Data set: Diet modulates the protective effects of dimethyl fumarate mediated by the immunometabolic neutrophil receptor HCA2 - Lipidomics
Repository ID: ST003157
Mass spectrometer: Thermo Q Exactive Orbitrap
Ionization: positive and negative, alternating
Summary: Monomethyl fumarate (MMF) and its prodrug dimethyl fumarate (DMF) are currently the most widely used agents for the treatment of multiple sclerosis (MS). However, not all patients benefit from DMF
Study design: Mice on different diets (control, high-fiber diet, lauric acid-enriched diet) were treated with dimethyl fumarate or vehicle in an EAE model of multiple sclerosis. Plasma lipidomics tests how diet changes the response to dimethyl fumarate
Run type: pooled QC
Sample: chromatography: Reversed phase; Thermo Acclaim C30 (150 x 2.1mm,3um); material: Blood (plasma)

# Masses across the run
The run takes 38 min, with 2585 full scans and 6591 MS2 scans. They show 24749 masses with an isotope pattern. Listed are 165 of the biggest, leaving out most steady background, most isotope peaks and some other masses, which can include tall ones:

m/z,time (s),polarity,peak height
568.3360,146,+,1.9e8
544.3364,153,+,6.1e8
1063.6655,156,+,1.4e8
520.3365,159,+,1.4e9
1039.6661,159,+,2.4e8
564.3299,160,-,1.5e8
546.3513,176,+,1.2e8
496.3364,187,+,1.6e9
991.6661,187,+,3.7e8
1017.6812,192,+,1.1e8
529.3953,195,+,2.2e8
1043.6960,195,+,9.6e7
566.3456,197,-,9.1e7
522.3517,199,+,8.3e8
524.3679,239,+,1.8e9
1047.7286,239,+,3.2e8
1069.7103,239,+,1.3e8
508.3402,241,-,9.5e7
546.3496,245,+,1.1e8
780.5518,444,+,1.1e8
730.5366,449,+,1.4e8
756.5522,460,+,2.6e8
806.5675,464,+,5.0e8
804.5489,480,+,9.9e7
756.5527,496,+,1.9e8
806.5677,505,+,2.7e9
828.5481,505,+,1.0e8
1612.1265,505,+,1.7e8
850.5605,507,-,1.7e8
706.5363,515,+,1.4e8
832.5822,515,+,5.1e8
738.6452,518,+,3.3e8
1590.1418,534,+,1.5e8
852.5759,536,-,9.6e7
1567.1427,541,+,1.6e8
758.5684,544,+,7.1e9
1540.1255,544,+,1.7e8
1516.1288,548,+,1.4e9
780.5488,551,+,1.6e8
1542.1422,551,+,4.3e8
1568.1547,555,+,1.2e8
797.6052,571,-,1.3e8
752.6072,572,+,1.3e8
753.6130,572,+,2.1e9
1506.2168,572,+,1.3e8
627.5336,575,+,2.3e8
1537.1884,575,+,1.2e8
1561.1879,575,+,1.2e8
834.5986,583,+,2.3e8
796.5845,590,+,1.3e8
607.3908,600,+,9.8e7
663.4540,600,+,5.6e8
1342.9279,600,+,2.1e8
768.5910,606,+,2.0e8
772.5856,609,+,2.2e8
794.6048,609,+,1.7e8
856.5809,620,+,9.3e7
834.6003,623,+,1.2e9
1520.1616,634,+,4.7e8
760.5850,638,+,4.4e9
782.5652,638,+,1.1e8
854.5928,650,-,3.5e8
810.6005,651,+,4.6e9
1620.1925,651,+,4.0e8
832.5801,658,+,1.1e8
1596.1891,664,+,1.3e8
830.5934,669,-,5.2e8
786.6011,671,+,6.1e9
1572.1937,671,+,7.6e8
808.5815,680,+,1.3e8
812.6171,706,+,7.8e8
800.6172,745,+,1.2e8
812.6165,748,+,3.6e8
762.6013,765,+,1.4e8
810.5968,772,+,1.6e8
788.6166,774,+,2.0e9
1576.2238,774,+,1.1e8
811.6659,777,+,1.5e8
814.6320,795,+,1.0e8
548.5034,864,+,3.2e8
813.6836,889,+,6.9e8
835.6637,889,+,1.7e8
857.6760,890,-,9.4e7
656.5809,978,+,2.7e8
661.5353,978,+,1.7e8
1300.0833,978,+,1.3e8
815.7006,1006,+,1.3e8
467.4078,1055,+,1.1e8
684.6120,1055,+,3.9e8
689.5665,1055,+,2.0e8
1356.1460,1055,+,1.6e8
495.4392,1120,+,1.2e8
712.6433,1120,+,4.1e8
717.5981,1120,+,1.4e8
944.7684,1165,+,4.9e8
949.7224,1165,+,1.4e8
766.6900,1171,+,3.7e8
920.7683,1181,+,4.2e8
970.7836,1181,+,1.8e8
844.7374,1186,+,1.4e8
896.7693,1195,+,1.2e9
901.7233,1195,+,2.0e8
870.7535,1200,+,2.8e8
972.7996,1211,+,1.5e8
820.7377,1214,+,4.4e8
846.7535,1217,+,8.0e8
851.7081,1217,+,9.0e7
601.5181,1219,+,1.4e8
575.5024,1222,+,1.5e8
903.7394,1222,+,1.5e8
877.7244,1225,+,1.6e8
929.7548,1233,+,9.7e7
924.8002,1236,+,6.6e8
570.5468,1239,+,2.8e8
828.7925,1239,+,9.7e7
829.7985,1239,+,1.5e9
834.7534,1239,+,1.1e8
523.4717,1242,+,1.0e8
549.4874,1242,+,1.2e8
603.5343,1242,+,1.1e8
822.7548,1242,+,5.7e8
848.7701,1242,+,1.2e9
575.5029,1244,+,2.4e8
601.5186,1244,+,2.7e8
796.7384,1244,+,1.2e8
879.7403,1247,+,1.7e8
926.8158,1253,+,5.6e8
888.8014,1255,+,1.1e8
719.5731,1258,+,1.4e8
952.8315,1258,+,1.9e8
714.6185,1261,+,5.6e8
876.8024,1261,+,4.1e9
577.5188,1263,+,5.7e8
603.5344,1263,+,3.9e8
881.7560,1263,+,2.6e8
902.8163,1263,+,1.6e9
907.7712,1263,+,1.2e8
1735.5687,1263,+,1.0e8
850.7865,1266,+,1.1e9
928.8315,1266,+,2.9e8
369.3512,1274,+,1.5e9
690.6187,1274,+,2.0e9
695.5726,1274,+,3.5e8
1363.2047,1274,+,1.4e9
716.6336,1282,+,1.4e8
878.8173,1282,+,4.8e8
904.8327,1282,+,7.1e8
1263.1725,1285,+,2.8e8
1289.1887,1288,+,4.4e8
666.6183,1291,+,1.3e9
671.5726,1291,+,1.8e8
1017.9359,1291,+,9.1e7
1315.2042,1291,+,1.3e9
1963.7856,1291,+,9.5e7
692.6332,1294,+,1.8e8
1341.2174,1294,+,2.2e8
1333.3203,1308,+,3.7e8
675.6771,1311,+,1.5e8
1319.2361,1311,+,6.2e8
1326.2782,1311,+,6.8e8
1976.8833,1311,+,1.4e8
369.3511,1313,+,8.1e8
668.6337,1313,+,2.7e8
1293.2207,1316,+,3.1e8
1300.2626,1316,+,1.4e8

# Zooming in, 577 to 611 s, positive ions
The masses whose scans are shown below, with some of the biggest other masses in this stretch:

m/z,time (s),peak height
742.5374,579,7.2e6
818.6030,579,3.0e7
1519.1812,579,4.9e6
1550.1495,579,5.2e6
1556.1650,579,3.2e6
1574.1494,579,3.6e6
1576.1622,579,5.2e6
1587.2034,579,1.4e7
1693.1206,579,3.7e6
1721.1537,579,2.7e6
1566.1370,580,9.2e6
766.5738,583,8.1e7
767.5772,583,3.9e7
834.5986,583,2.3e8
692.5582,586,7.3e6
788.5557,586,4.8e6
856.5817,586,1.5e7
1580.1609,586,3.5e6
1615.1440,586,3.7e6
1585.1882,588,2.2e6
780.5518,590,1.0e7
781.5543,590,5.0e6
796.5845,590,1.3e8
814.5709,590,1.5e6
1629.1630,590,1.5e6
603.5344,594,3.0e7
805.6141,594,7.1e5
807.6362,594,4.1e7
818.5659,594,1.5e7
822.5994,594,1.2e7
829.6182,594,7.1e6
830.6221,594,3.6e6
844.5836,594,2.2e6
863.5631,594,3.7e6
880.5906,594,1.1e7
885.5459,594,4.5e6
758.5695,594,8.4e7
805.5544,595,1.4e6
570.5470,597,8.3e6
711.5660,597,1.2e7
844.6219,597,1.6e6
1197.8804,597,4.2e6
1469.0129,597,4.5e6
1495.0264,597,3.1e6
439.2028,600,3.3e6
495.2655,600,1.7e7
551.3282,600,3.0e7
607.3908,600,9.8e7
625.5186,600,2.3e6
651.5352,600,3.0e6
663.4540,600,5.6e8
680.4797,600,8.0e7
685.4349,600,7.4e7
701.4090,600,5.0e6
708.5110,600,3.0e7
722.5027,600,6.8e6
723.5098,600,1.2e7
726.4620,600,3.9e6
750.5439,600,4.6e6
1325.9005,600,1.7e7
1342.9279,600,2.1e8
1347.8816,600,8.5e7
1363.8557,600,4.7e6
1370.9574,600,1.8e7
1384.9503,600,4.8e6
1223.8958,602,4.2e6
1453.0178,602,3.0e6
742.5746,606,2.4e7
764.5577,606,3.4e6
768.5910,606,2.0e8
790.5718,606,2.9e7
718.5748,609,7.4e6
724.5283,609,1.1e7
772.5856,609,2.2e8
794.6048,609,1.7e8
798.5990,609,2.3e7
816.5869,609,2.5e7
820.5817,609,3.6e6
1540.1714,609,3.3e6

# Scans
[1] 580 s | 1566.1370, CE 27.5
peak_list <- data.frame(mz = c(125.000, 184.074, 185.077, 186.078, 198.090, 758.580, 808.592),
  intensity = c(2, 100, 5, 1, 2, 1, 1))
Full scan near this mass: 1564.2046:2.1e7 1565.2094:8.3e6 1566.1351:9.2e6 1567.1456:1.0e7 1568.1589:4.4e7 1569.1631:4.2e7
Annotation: Best ion formula, uncertain: C86H164N2NaO16P2+.

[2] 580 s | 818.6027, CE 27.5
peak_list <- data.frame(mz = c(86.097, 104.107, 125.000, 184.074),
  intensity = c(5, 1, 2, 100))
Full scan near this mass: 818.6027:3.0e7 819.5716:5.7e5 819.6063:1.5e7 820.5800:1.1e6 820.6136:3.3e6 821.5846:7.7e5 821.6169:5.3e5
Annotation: C48H85NO7P+; most likely C48H84NO7P as [M+H]+. No structure assigned. Estimated probability 0.89.
Peaks: m/z 184.074 C5H15NO4P+; m/z 86.097 C5H12N+

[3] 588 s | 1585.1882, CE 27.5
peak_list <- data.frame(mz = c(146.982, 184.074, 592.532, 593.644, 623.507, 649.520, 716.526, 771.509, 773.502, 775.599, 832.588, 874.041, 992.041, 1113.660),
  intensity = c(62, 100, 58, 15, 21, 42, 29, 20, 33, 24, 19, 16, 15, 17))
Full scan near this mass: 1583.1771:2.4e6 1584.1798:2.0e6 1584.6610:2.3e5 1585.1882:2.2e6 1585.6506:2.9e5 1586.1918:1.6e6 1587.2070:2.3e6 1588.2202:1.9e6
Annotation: Best ion formula, uncertain: C88H168N3O16P2+. This ion alone may not settle the call. Much of the strong signal is not assigned to this ion.

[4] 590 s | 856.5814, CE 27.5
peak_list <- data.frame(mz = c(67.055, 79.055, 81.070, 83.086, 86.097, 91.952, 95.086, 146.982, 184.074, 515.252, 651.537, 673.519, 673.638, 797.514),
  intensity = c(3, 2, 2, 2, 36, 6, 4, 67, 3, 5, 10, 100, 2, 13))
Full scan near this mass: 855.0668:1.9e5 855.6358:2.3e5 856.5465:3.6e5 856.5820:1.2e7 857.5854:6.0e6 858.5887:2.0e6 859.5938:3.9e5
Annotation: C48H84NNaO8P+; most likely C48H84NO8P as [M+Na]+. No structure assigned. Estimated probability 0.89.
Peaks: m/z 797.514 C45H75NaO8P+; m/z 515.252 C27H41NaO6P+; m/z 146.982 C2H5NaO4P+; m/z 86.097 C5H12N+

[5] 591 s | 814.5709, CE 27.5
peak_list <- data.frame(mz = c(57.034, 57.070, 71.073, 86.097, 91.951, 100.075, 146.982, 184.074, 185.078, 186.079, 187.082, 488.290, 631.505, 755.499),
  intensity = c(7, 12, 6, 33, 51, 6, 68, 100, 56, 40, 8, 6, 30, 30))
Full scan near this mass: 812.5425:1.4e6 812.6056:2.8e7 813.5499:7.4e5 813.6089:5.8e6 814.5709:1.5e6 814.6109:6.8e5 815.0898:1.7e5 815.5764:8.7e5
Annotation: Best ion formula, uncertain: C46H82NNaO7P+. A better scan would help confirm this. Estimated probability 0.72.
Peaks: m/z 755.499 C43H73NaO7P+; m/z 488.290 C26H44NNaO4P+; m/z 185.078 C7H14NaO4+; m/z 146.982 C2H5NaO4P+; m/z 100.075 C5H10NO+; m/z 86.097 C5H12N+; m/z 57.070 C4H9+; m/z 57.034 C3H5O+

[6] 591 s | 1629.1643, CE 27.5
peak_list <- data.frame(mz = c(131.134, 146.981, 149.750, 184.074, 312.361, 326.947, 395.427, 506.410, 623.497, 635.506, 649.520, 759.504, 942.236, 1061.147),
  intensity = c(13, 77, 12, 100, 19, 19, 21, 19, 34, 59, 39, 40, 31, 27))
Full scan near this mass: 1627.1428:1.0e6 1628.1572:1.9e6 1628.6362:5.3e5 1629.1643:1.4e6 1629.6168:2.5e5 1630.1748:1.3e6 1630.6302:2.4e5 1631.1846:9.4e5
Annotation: Best ion formula, uncertain: C92H164N3O16P2+. This ion alone may not settle the call. Much of the strong signal is not assigned to this ion.

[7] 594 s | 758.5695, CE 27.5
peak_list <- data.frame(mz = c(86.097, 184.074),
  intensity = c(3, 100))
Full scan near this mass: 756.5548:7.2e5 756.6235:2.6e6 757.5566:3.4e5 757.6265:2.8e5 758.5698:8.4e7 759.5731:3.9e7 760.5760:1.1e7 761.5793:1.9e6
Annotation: Probably PC 34:2, C42H80NO8P, as [M+H]+. Estimated probability 0.88.
Peaks: m/z 184.074 C5H15NO4P+

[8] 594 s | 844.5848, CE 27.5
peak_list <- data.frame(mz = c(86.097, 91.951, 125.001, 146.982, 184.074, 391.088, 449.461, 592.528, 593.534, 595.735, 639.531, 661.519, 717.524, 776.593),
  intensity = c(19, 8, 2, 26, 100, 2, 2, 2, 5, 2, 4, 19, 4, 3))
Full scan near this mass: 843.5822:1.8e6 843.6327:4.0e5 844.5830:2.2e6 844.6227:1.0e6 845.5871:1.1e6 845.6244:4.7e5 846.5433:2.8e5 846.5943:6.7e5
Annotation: Best ion formula, uncertain: C49H83NO8P+.
Peaks: m/z 717.524 C43H74O6P+; m/z 593.534 C41H69O2+; m/z 184.074 C5H15NO4P+; m/z 86.097 C5H12N+

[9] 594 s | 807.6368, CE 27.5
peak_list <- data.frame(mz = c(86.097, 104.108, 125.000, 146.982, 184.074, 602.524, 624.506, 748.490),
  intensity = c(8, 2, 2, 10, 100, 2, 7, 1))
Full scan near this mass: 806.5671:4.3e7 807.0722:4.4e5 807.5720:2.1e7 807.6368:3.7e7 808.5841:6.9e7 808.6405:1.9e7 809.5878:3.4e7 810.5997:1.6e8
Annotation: Tentatively the lipid SM 42:5;O2 (C47H87N2O6P, [M+H]+). Estimated probability 0.69.
Peaks: m/z 184.074 C5H15NO4P+; m/z 86.097 C5H12N+

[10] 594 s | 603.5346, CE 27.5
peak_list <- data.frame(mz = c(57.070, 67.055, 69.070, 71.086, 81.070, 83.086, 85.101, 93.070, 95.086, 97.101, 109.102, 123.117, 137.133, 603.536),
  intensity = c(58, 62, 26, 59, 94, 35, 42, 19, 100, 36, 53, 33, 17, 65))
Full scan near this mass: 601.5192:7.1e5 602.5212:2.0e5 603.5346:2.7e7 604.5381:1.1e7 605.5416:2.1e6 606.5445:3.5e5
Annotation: C39H71O4+; most likely C39H72O5 as [M+H-H2O]+. No structure assigned. Estimated probability 0.86.
Peaks: m/z 603.536 C39H71O4+ precursor; m/z 137.133 C10H17+; m/z 123.117 C9H15+; m/z 109.102 C8H13+; m/z 97.101 C7H13+; m/z 95.086 C7H11+; m/z 93.070 C7H9+; m/z 85.101 C6H13+; m/z 83.086 C6H11+; m/z 81.070 C6H9+; m/z 71.086 C5H11+; m/z 69.070 C5H9+; m/z 67.055 C5H7+; m/z 57.070 C4H9+

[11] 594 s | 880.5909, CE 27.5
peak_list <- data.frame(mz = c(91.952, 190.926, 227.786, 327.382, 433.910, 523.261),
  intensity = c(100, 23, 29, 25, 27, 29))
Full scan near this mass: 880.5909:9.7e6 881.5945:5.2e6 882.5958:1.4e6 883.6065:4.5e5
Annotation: Best ion formula, uncertain: C45H87NO13P+. A better scan would help confirm this. Much of the strong signal is not assigned to this ion.

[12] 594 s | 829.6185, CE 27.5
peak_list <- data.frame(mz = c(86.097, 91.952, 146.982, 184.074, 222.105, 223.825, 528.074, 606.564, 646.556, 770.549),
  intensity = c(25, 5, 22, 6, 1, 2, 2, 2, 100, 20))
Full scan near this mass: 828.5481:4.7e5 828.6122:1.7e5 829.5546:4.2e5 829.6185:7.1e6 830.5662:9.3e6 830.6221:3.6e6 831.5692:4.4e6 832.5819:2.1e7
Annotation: Elutes with scan 9, and together they fit one molecule, C47H87N2O6P, as [M+H]+ there and [M+Na]+ here. Lipid SM 42:5;O2 (C47H87N2O6P, [M+Na]+); chains and positions are not fixed. Estimated probability 0.97.
Peaks: m/z 770.549 C44H78NNaO6P+; m/z 146.982 C2H5NaO4P+; m/z 86.097 C5H12N+

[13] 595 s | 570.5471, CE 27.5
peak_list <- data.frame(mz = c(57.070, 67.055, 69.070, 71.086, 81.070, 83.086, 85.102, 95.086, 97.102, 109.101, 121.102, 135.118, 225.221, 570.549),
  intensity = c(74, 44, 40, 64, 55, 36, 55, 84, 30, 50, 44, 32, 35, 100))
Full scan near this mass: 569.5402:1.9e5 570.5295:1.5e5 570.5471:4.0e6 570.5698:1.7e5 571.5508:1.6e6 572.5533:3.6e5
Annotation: Ranked ion formulas (unconfirmed): C35H72NO4+, score 0.71. If C35H72NO4+: assigned product ions: 225.221 C15H29O+, 135.118 C10H15+, 121.102 C9H13+, 109.101 C8H13+, 97.102 C7H13+, 95.086 C7H11+, 85.102 C6H13+, 83.086 C6H11+, 81.070 C6H9+, 71.086 C5H11+, 69.070 C5H9+, 67.055 C5H7+, 57.070 C4H9+. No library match.

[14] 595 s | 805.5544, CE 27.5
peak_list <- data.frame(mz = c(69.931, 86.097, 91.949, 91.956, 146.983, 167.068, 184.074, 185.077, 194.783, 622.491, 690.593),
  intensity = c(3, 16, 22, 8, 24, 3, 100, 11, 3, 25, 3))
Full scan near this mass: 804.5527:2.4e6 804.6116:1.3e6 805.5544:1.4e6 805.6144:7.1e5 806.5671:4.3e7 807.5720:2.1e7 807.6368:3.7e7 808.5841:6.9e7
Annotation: Probably PC 38:7, C46H78NO8P, as [M+H]+. What was isolated is the M+1 isotope of that ion. Estimated probability 0.82.

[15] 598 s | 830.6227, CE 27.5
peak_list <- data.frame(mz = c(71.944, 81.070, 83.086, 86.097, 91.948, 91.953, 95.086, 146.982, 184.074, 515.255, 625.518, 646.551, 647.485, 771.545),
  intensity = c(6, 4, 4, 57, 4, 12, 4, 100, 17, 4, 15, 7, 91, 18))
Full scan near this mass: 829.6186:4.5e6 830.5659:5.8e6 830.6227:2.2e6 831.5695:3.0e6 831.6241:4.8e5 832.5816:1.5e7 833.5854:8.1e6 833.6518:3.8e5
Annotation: Probably SM 42:5;O2, C47H87N2O6P, as [M+Na]+. What was isolated is the M+1 isotope of that ion. Estimated probability 0.89. The spectrum may be mixed.

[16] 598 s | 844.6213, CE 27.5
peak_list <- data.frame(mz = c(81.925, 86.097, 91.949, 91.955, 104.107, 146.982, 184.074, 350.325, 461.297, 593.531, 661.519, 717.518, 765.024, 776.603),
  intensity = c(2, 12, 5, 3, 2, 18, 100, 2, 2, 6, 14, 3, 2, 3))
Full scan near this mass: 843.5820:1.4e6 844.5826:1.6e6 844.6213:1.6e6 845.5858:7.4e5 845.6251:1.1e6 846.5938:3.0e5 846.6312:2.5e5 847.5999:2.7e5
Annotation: C50H87NO7P+; most likely C50H86NO7P as [M+H]+. No structure assigned. Estimated probability 0.85. Class: Glycerophospholipids. A better scan would help confirm this. The spectrum may be mixed.
Peaks: m/z 184.074 C5H15NO4P+; m/z 86.097 C5H12N+

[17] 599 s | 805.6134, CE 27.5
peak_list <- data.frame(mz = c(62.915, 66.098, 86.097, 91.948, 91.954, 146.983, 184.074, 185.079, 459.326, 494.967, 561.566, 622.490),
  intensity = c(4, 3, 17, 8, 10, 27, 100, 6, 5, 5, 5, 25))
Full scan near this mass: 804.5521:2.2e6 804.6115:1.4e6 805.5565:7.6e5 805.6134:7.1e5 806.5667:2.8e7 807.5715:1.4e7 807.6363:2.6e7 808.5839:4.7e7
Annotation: Tentatively the lipid PC O-36:2;O2 (C44H86NO9P, [M+H]+). What was isolated is the M+1 isotope of that ion. Estimated probability 0.62. The spectrum may be mixed.

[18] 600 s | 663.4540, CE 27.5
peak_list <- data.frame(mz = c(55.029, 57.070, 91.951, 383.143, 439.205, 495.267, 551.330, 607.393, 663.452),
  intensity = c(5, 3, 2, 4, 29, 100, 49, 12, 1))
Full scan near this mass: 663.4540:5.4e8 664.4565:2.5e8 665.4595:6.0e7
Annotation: Putatively Tris(2,4-di-tert-butylphenyl)phosphate (C42H63O4P, [M+H]+): CC(C)(C)c1ccc(OP(=O)(Oc2ccc(C(C)(C)C)cc2C(C)(C)C)Oc2ccc(C(C)(C)C)cc2C(C)(C)C)c(C(C)(C)C)c1.
Peaks: m/z 663.452 C42H64O4P+ precursor; m/z 607.393 C38H56O4P+; m/z 551.330 C34H48O4P+; m/z 495.267 C30H40O4P+; m/z 439.205 C26H32O4P+; m/z 383.143 C22H24O4P+

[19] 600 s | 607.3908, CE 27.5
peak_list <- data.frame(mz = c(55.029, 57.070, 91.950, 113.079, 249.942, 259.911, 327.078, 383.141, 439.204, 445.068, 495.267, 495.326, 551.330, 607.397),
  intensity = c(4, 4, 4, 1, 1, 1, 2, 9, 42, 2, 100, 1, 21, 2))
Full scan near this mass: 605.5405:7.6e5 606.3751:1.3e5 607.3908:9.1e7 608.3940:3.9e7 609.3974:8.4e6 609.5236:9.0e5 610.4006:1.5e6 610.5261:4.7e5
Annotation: Comes out with scan 18, whose fragments include this mass, so it may be a piece formed before the scan. From this scan alone: C38H56O4P+; most likely C38H55O4P as [M+H]+. No structure assigned. Estimated probability 0.88.
Peaks: m/z 607.397 C38H56O4P+ precursor; m/z 551.330 C34H48O4P+; m/z 495.267 C30H40O4P+; m/z 439.204 C26H32O4P+; m/z 383.141 C22H24O4P+
Ranked candidates for C38H55O4P [M+H]+: 0.16 CC(C)(C)c1ccc(OP(=O)(Oc2ccc(C(C)(C)C)cc2C(C)(C)C)Oc2ccc(C(C)(C)C)cc2C(C)(C)C)cc1 (in silico); 0.04 (2-tert-butylphenyl) bis(2,4-ditert-butylphenyl) phosphate, CC(C)(C)c1ccc(OP(=O)(Oc2ccccc2C(C)(C)C)Oc2ccc(C(C)(C)C)cc2C(C)(C)C)c(C(C)(C)C)c1; 0.80 something else

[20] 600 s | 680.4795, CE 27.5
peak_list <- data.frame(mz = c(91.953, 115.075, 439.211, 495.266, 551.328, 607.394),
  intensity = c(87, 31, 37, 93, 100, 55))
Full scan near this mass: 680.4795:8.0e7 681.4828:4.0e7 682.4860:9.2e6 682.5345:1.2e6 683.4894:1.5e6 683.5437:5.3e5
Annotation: Comes out with scan 18, and the two masses fit one molecule, C42H63O4P, as [M+H]+ there and [M+NH4]+ here. Tentatively Tris(2,4-di-tert-butylphenyl)phosphate, CC(C)(C)c1ccc(OP(=O)(Oc2ccc(C(C)(C)C)cc2C(C)(C)C)Oc2ccc(C(C)(C)C)cc2C(C)(C)C)c(C(C)(C)C)c1 or a related isomer (C42H63O4P, [M+NH4]+). Estimated probability 0.68.
Peaks: m/z 607.394 C38H56O4P+; m/z 551.328 C34H48O4P+; m/z 495.266 C30H40O4P+
Ranked candidates for C42H63O4P [M+NH4]+: 0.46 Tris(2,4-di-tert-butylphenyl)phosphate, CC(C)(C)c1ccc(OP(=O)(Oc2ccc(C(C)(C)C)cc2C(C)(C)C)Oc2ccc(C(C)(C)C)cc2C(C)(C)C)c(C(C)(C)C)c1; 0.07 tris(3,5-ditert-butylphenyl) phosphate, CC(C)(C)c1cc(OP(=O)(Oc2cc(C(C)(C)C)cc(C(C)(C)C)c2)Oc2cc(C(C)(C)C)cc(C(C)(C)C)c2)cc(C(C)(C)C)c1; 0.04 tris(3,4-ditert-butylphenyl) phosphate, CC(C)(C)c1ccc(OP(=O)(Oc2ccc(C(C)(C)C)c(C(C)(C)C)c2)Oc2ccc(C(C)(C)C)c(C(C)(C)C)c2)cc1C(C)(C)C; 0.04 tris(2,5-ditert-butylphenyl) phosphate, CC(C)(C)c1ccc(C(C)(C)C)c(OP(=O)(Oc2cc(C(C)(C)C)ccc2C(C)(C)C)Oc2cc(C(C)(C)C)ccc2C(C)(C)C)c1; 0.39 something else

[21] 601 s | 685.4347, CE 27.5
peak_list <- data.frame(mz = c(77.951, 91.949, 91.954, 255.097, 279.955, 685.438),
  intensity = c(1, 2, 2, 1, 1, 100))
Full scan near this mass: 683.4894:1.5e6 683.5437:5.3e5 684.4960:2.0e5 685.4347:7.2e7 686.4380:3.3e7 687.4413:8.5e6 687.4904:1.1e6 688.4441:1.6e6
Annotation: Appears at about the same time as scan 18, and the two masses fit one molecule, C42H63O4P, as [M+H]+ there and [M+Na]+ here. So this ion is probably C42H63NaO4P+.

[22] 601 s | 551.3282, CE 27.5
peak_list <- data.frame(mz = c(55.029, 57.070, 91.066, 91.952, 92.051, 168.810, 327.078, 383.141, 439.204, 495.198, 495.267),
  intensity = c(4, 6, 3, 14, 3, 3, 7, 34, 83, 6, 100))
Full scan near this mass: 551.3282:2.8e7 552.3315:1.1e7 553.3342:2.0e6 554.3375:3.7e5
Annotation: Elutes with scan 18, which has this ion among its fragments, so it may be a piece broken off in the ion source. Without that clue: [M+H]+ of C34H47O4P; best candidate, uncertain: bis(2,4-ditert-butylphenyl) phenyl phosphate, CC(C)(C)c1ccc(OP(=O)(Oc2ccccc2)Oc2ccc(C(C)(C)C)cc2C(C)(C)C)c(C(C)(C)C)c1. Estimated probability 0.54. Class: Organic phosphoric acids and derivatives.
Peaks: m/z 495.267 C30H40O4P+; m/z 439.204 C26H32O4P+; m/z 383.141 C22H24O4P+; m/z 327.078 C18H16O4P+; m/z 57.070 C4H9+
Ranked candidates for C34H47O4P [M+H]+: 0.54 bis(2,4-ditert-butylphenyl) phenyl phosphate, CC(C)(C)c1ccc(OP(=O)(Oc2ccccc2)Oc2ccc(C(C)(C)C)cc2C(C)(C)C)c(C(C)(C)C)c1; 0.46 something else

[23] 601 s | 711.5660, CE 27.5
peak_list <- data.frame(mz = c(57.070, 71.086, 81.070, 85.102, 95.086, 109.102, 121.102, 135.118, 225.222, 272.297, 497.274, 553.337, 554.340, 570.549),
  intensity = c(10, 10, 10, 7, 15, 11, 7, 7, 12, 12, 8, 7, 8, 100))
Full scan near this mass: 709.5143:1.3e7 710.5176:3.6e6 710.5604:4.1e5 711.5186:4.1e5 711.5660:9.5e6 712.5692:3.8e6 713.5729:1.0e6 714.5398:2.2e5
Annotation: Losses from the precursor: C2H8NO4P to 570.549. By mass alone: 135.118 C10H15+, 121.102 C9H13+, 109.102 C8H13+, 95.086 C7H11+, 85.102 C6H13+, 81.070 C6H9+, 71.086 C5H11+, 57.070 C4H9+. Formula: undetermined. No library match.

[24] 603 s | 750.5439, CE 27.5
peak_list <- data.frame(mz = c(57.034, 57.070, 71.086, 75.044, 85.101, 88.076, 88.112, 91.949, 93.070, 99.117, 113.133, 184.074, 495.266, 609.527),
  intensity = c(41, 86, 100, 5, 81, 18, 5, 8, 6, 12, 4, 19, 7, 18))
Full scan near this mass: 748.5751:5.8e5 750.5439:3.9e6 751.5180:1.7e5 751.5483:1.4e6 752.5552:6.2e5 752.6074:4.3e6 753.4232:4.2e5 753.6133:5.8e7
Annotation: Ion formula C43H77NO7P+; adduct and structure open. A better scan would help confirm this. Estimated probability 0.90.
Peaks: m/z 609.527 C41H69O3+; m/z 184.074 C5H15NO4P+; m/z 113.133 C8H17+; m/z 99.117 C7H15+; m/z 93.070 C7H9+; m/z 88.112 C5H14N+; m/z 88.076 C4H10NO+; m/z 85.101 C6H13+; m/z 75.044 C3H7O2+; m/z 71.086 C5H11+; m/z 57.070 C4H9+; m/z 57.034 C3H5O+

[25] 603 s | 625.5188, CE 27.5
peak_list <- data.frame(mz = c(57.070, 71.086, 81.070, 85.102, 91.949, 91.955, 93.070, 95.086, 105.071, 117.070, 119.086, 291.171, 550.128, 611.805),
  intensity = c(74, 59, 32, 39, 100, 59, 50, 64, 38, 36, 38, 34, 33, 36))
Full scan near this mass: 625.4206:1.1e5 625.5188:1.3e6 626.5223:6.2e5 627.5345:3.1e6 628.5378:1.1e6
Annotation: Ion formula C41H69O4+; adduct and structure open. Estimated probability 0.97. Class: Glycerolipids. A better scan would help confirm this.
Peaks: m/z 119.086 C9H11+; m/z 117.070 C9H9+; m/z 105.071 C8H9+; m/z 95.086 C7H11+; m/z 93.070 C7H9+; m/z 85.102 C6H13+; m/z 81.070 C6H9+; m/z 71.086 C5H11+; m/z 57.070 C4H9+

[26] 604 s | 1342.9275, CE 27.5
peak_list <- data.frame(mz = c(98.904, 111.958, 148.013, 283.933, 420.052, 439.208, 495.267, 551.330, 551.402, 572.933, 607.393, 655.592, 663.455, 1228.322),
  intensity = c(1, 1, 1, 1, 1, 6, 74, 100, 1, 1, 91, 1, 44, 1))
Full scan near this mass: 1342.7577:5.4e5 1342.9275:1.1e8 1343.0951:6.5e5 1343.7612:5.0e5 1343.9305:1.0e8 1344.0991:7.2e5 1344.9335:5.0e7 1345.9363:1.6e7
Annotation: Appears at about the same time as scan 18, and together they fit one molecule, C42H63O4P, as [M+H]+ there and [2M+NH4]+ here. The ion is then C84H130NO8P2+.

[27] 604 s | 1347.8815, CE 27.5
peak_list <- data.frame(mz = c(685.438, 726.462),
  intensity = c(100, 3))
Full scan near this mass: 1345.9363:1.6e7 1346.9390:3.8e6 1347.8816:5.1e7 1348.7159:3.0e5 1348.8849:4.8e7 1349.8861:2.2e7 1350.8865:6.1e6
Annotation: Comes out with scan 18, and the two masses fit one molecule, C42H63O4P, as [M+H]+ there and [2M+Na]+ here. So this ion is probably C84H126NaO8P2+.

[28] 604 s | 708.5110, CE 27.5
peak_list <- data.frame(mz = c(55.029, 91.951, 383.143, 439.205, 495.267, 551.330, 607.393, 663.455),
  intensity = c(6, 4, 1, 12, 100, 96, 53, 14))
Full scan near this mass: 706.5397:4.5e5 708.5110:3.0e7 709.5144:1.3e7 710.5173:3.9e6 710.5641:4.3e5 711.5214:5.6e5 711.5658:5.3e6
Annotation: Losses from the precursor: C2H7N to 663.455. By mass alone: 55.029 C2H3N2+. Formula: undetermined. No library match.

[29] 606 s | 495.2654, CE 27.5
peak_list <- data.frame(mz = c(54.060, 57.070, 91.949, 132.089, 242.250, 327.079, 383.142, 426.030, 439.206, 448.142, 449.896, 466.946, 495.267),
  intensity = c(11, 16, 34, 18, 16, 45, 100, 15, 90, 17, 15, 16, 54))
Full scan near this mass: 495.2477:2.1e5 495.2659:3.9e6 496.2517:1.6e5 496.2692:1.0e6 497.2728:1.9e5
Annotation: Comes out with scan 18, whose fragments include this mass, so it may be a piece formed before the scan. From this scan alone: Losses from the precursor: C4H8 to 439.206. By mass alone: 57.070 C4H9+. Formula: undetermined. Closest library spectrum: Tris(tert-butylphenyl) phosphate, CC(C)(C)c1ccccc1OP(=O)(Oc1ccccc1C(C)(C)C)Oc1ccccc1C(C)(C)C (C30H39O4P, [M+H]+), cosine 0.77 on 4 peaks; too weak to name it.

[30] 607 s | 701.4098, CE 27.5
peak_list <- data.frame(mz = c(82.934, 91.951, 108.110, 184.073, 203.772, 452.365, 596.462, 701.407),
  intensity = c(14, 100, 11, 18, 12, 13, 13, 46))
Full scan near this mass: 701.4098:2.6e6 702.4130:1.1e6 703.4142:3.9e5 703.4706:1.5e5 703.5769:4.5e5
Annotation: Elutes with scan 18, and together they fit one molecule, C42H63O4P, as [M+H]+ there and [M+K]+ here. So this ion is probably C42H63KO4P+.

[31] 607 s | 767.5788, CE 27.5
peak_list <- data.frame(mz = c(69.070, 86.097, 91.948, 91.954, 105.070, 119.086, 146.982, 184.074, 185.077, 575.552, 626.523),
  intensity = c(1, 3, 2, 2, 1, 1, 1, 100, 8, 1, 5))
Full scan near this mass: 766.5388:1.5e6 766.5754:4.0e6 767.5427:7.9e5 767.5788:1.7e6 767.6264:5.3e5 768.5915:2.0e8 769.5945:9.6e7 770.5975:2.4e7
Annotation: Ion formula C44H81NO7P+; adduct and structure open. What was isolated is the M+1 isotope of that ion. Estimated probability 0.97.

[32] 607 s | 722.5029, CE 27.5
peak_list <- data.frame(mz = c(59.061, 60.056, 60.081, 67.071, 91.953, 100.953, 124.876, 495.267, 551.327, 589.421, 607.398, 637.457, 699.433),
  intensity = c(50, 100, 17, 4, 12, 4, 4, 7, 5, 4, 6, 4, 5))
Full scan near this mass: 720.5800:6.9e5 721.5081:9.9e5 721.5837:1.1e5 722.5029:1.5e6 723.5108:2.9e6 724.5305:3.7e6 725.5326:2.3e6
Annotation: By mass alone: 60.081 C3H10N+, 59.061 C2H7N2+. Formula: undetermined. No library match.

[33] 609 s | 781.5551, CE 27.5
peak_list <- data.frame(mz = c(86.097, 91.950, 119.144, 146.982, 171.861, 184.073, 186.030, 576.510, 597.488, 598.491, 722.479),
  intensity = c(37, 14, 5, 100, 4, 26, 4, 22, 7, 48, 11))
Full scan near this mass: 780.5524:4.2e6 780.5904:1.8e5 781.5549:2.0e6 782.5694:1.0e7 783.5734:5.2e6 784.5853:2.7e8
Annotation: Probably PC 34:2, C42H80NO8P, as [M+Na]+. What was isolated is the M+1 isotope of that ion. Estimated probability 0.88.

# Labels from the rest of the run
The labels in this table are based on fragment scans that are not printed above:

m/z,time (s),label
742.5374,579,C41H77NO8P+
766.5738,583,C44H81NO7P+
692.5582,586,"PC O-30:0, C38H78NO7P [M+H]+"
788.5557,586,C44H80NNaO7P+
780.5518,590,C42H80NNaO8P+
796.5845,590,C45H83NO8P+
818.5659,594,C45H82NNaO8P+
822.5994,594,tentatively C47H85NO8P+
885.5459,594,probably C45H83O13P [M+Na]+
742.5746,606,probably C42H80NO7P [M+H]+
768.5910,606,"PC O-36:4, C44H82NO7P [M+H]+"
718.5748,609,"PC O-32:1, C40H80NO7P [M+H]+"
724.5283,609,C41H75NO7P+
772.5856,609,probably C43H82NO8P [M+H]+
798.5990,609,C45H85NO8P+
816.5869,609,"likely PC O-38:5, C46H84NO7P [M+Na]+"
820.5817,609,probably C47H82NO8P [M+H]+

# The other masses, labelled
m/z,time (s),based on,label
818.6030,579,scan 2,probably C48H84NO7P [M+H]+
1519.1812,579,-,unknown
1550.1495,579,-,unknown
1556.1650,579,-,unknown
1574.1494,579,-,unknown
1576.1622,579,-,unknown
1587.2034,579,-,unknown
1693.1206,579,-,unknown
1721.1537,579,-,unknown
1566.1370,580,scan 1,tentatively C86H164N2NaO16P2+
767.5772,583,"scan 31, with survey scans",probably an isotope peak of 766.5738
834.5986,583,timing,probably [M+H]+ of the molecule that gives 856.5817 (C48H84NO8P)
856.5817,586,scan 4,probably C48H84NO8P [M+Na]+
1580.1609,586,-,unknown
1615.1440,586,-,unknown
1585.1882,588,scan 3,tentatively C88H168N3O16P2+ (the spectrum may be mixed)
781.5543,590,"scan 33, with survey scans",probably an isotope peak of 780.5518
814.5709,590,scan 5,tentatively C46H82NNaO7P+
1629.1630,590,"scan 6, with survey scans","probably an isotope peak of 1628.1567, and not the ion that its scan alone suggests"
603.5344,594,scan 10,probably C39H72O5 [M+H-H2O]+
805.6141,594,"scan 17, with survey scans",probably an isotope peak of 804.6121
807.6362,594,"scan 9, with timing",probably [M+H]+ of the molecule that gives 829.6182 (SM 42:5;O2)
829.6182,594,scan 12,"SM 42:5;O2, C47H87N2O6P [M+Na]+"
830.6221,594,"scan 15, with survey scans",probably an isotope peak of 829.6182
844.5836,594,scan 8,tentatively C49H83NO8P+
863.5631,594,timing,probably [M+H]+ of the molecule that gives 885.5459 (C45H83O13P)
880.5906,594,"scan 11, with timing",probably [M+NH4]+ of the molecule that gives 885.5459 (C45H83O13P)
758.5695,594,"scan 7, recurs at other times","likely PC 34:2, C42H80NO8P [M+H]+ (perhaps background, or a peak's tail)"
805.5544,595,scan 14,perhaps an isotope peak of C46H79NO8P+
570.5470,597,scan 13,unknown
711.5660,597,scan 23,unknown
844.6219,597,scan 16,probably C50H86NO7P [M+H]+ (the spectrum may be mixed)
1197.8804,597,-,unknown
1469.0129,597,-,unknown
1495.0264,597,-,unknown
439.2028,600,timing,"probably an in-source fragment of the molecule that gives 663.4540 (putatively Tris(2,4-di-tert-butylphenyl)phosphate), usually a lab contaminant"
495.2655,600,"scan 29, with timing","probably an in-source fragment of the molecule that gives 663.4540 (putatively Tris(2,4-di-tert-butylphenyl)phosphate), usually a lab contaminant"
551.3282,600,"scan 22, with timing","tentatively bis(2,4-ditert-butylphenyl) phenyl phosphate, C34H47O4P [M+H]+, usually a lab contaminant, though it may just be an in-source fragment of the molecule that gives 663.4540 (putatively Tris(2,4-di-tert-butylphenyl)phosphate), usually a lab contaminant"
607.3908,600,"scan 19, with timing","C38H56O4P+, probably an in-source fragment of the molecule that gives 663.4540 (putatively Tris(2,4-di-tert-butylphenyl)phosphate), usually a lab contaminant"
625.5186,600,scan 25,probably C41H69O4+
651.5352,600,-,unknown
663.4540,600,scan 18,"putatively Tris(2,4-di-tert-butylphenyl)phosphate, C42H63O4P [M+H]+, usually a lab contaminant"
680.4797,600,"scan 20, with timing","probably [M+NH4]+ of the molecule that gives 663.4540 (putatively Tris(2,4-di-tert-butylphenyl)phosphate), usually a lab contaminant"
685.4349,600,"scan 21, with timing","probably [M+Na]+ of the molecule that gives 663.4540 (putatively Tris(2,4-di-tert-butylphenyl)phosphate), usually a lab contaminant"
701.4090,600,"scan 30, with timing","probably [M+K]+ of the molecule that gives 663.4540 (putatively Tris(2,4-di-tert-butylphenyl)phosphate), usually a lab contaminant"
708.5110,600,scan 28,unknown
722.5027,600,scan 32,unknown
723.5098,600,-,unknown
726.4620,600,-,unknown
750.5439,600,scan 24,probably C43H77NO7P+
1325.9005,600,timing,"probably [2M+H]+ of the molecule that gives 663.4540 (putatively Tris(2,4-di-tert-butylphenyl)phosphate), usually a lab contaminant"
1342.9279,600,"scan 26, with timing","probably [2M+NH4]+ of the molecule that gives 663.4540 (putatively Tris(2,4-di-tert-butylphenyl)phosphate), usually a lab contaminant"
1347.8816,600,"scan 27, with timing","probably [2M+Na]+ of the molecule that gives 663.4540 (putatively Tris(2,4-di-tert-butylphenyl)phosphate), usually a lab contaminant"
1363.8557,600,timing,"probably [2M+K]+ of the molecule that gives 663.4540 (putatively Tris(2,4-di-tert-butylphenyl)phosphate), usually a lab contaminant"
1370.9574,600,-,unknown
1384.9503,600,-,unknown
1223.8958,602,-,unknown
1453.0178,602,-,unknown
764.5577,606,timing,probably [M+Na]+ of the molecule that gives 742.5746 (C42H80NO7P)
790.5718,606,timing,probably [M+Na]+ of the molecule that gives 768.5910 (PC O-36:4)
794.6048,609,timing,probably [M+H]+ of the molecule that gives 816.5869 (likely PC O-38:5)
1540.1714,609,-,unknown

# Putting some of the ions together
- At 586 s, 2 masses probably come from one molecule, C48H84NO8P: 856.5817 [M+Na]+ and 834.5986 [M+H]+.
- At 594 s, 2 masses probably come from one molecule, SM 42:5;O2 (C47H87N2O6P): 829.6182 [M+Na]+ and 807.6362 [M+H]+.
- At 594 s, 3 masses probably come from one molecule, C45H83O13P: 885.5459 [M+Na]+, 863.5631 [M+H]+ and 880.5906 [M+NH4]+.
- At 600 s, 11 masses probably come from one molecule, putatively Tris(2,4-di-tert-butylphenyl)phosphate (C42H63O4P), usually a lab contaminant: 663.4540 [M+H]+, 685.4349 [M+Na]+, 680.4797 [M+NH4]+, 701.4090 [M+K]+, 1325.9005 [2M+H]+, 1347.8816 [2M+Na]+, 1342.9279 [2M+NH4]+, 1363.8557 [2M+K]+, 439.2028 fragment, 495.2655 fragment and 607.3908 fragment.
- At 606 s, 2 masses probably come from one molecule, PC O-36:4 (C44H82NO7P): 768.5910 [M+H]+ and 790.5718 [M+Na]+.
- At 606 s, 2 masses probably come from one molecule, C42H80NO7P: 742.5746 [M+H]+ and 764.5577 [M+Na]+.
- At 609 s, 2 masses probably come from one molecule, likely PC O-38:5 (C46H84NO7P): 816.5869 [M+Na]+ and 794.6048 [M+H]+.